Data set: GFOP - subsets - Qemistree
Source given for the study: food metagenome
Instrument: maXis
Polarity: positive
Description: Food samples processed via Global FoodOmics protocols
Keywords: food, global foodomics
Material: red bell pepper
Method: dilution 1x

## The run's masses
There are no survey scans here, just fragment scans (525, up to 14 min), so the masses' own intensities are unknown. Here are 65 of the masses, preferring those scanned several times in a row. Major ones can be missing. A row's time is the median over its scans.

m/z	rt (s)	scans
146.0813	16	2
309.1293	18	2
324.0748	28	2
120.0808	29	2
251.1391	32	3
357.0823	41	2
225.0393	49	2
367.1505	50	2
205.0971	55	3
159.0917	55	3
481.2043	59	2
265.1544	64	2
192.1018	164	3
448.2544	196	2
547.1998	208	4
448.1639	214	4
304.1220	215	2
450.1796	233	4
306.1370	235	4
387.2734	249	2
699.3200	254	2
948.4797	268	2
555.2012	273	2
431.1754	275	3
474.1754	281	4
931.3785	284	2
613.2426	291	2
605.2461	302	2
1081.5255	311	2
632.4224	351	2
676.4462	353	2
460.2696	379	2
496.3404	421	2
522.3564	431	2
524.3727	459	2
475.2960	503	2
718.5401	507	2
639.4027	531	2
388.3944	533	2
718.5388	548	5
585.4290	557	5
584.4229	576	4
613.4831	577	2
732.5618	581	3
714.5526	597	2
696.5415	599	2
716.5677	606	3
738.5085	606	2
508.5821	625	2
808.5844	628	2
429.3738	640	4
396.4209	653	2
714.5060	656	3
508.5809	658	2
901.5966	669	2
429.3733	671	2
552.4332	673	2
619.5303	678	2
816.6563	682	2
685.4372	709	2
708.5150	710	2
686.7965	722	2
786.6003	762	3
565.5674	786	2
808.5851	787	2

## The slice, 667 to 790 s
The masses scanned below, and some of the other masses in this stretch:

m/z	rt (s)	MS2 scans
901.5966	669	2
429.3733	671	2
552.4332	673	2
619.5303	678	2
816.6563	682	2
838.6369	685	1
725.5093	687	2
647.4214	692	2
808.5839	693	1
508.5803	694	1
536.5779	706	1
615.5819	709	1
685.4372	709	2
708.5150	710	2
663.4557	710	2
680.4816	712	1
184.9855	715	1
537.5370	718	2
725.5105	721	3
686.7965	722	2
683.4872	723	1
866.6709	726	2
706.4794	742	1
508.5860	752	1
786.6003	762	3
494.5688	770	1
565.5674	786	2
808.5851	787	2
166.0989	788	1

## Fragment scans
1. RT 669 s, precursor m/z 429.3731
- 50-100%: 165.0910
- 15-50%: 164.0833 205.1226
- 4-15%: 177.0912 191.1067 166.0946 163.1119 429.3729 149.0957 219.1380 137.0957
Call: Likely formula C29H48O2 ([M+H]+, ion C29H49O2+). Estimated probability 0.74. Likely class: Prenol lipids.

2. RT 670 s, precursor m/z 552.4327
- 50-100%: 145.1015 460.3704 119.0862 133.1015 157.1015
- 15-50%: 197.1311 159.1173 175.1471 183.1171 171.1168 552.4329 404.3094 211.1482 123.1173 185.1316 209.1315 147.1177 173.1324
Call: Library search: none. No formula scored well. By mass alone: 159.1173 C12H15+, 157.1015 C12H13+, 145.1015 C11H13+, 133.1015 C10H13+, 119.0862 C9H11+.

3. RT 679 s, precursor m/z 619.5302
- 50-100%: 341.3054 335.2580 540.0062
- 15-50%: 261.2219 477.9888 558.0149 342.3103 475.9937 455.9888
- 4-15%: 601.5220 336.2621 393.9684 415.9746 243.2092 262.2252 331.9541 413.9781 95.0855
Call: Ion formula C39H71O5+; adduct and structure open. This scan alone may not settle the call.

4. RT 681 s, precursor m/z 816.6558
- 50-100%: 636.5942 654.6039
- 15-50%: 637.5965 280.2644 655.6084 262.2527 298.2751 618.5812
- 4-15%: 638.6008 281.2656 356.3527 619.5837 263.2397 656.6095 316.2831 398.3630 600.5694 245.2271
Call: Tentatively the lipid HexCer 40:1;O4 (C46H89NO10, [M+H]+). Estimated probability 0.67.

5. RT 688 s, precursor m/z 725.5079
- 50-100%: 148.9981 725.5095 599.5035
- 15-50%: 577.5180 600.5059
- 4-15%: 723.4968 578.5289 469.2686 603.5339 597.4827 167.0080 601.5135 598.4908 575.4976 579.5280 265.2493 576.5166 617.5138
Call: Likely formula C39H75O8P ([M+Na]+, ion C39H75NaO8P+). Estimated probability 0.97.

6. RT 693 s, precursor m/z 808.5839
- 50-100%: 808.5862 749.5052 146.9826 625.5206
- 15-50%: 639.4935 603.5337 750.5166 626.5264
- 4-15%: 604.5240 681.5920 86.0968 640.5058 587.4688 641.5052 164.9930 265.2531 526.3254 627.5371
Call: Ion formula C44H84NNaO8P+; adduct and structure open. Estimated probability 0.95. Likely class: Glycerophospholipids.

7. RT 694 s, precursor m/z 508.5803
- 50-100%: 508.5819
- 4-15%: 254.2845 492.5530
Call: Ion formula probably C35H74N+. This scan alone may not settle the call. Estimated probability 0.71.
Ranked candidates: dimethyl-octadecyl-pentadecylazanium, CCCCCCCCCCCCCCCCCC[N+](C)(C)CCCCCCCCCCCCCCC as [M]+ 4%; CCCCCCCCCCCCCCCCCNC(C)CCCCCCCCCCCCCCCC as [M+H]+ (in silico) 3%; N-hexadecyl-N-methyloctadecan-1-amine, CCCCCCCCCCCCCCCCCCN(C)CCCCCCCCCCCCCCCC as [M+H]+ 3%; not listed 90%

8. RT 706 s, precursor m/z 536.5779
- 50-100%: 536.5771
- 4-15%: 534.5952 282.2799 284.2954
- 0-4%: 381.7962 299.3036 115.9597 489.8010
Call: Ion formula C36H74NO+; adduct and structure open. This scan alone may not settle the call.

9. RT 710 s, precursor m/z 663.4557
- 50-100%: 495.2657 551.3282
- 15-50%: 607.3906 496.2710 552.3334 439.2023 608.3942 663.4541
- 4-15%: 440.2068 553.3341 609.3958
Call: Peaks explained: 551.3282 C34H48O4P+, 495.2657 C30H40O4P+. Tris(2,4-di-tert-butylphenyl)phosphate, C42H63O4P, [M+H]+, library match (level 2). SMILES CC(C)(C)c1ccc(OP(=O)(Oc2ccc(C(C)(C)C)cc2C(C)(C)C)Oc2ccc(C(C)(C)C)cc2C(C)(C)C)c(C(C)(C)C)c1. Class: Organic acids and derivatives / Organic phosphoric acids and derivatives.

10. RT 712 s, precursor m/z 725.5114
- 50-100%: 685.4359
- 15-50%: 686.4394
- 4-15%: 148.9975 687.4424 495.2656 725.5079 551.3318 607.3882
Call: Ion formula probably C39H75NaO8P+. Some main peaks are unassigned, so the spectrum may be mixed.

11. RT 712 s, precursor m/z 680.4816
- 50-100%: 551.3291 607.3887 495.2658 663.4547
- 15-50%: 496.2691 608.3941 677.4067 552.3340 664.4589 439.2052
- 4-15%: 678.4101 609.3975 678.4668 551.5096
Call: Appears at about the same time as scan 9, and the two masses fit one molecule, C42H63O4P, as [M+H]+ there and [M+NH4]+ here. Assigned product ions: 663.4547 C42H64O4P+, 551.3291 C34H48O4P+, 495.2658 C30H40O4P+, 439.2052 C26H32O4P+. [M+NH4]+ of C42H63O4P, probably Tris(2,4-di-tert-butylphenyl)phosphate, CC(C)(C)c1ccc(OP(=O)(Oc2ccc(C(C)(C)C)cc2C(C)(C)C)Oc2ccc(C(C)(C)C)cc2C(C)(C)C)c(C(C)(C)C)c1. Estimated probability 0.79. Likely class: Organic phosphoric acids and derivatives.
Ranked candidates for C42H63O4P [M+NH4]+: Tris(2,4-di-tert-butylphenyl)phosphate, CC(C)(C)c1ccc(OP(=O)(Oc2ccc(C(C)(C)C)cc2C(C)(C)C)Oc2ccc(C(C)(C)C)cc2C(C)(C)C)c(C(C)(C)C)c1 79%; not listed 21%

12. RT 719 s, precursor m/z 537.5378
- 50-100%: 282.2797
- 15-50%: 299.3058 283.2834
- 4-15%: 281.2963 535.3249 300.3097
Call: Tentatively N-[2-(hexadecanoylamino)ethyl]hexadecanamide, CCCCCCCCCCCCCCCC(=O)NCCNC(=O)CCCCCCCCCCCCCCC or a related isomer (C34H68N2O2, [M+H]+). Estimated probability 0.68.

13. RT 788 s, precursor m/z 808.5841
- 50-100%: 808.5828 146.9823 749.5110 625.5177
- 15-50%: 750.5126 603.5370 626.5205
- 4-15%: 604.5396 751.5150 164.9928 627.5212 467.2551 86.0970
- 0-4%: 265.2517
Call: Likely formula C44H84NO8P ([M+Na]+, ion C44H84NNaO8P+). Estimated probability 0.71. Likely class: Glycerophospholipids.

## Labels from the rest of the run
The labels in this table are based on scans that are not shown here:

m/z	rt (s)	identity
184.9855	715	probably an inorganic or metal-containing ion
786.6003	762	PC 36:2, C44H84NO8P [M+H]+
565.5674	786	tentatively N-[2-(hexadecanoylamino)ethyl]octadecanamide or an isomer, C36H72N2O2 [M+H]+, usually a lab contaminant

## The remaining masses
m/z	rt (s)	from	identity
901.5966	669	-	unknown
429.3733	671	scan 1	probably C29H48O2 [M+H]+
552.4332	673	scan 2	unknown
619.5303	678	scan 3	probably C39H71O5+
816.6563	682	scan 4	tentatively HexCer 40:1;O4, C46H89NO10 [M+H]+
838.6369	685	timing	probably [M+Na]+ of the molecule that gives 816.6563 (tentatively HexCer 40:1;O4)
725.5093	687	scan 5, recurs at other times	probably C39H75O8P [M+Na]+ (perhaps background, or a peak's tail)
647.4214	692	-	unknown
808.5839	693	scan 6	C44H84NNaO8P+
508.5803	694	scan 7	tentatively C35H74N+
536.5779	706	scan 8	probably C36H74NO+
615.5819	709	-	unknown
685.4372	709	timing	probably [M+Na]+ of the molecule that gives 663.4557 (putatively Tris(2,4-di-tert-butylphenyl)phosphate), usually a lab contaminant
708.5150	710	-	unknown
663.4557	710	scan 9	putatively Tris(2,4-di-tert-butylphenyl)phosphate, C42H63O4P [M+H]+, usually a lab contaminant
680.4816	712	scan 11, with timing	probably [M+NH4]+ of the molecule that gives 663.4557 (putatively Tris(2,4-di-tert-butylphenyl)phosphate), usually a lab contaminant
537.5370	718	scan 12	tentatively N-[2-(hexadecanoylamino)ethyl]hexadecanamide or an isomer, C34H68N2O2 [M+H]+, usually a lab contaminant
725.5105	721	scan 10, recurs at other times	tentatively C39H75NaO8P+ (the spectrum may be mixed) (perhaps background, or a peak's tail)
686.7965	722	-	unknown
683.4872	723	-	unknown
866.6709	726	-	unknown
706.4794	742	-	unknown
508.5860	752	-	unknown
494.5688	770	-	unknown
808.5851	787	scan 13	probably C44H84NO8P [M+Na]+
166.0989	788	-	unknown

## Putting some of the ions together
- At 682 s, 2 masses probably come from one molecule, tentatively HexCer 40:1;O4 (C46H89NO10): 816.6563 [M+H]+ and 838.6369 [M+Na]+.
- At 710 s, 3 masses probably come from one molecule, putatively Tris(2,4-di-tert-butylphenyl)phosphate (C42H63O4P), usually a lab contaminant: 663.4557 [M+H]+, 685.4372 [M+Na]+ and 680.4816 [M+NH4]+.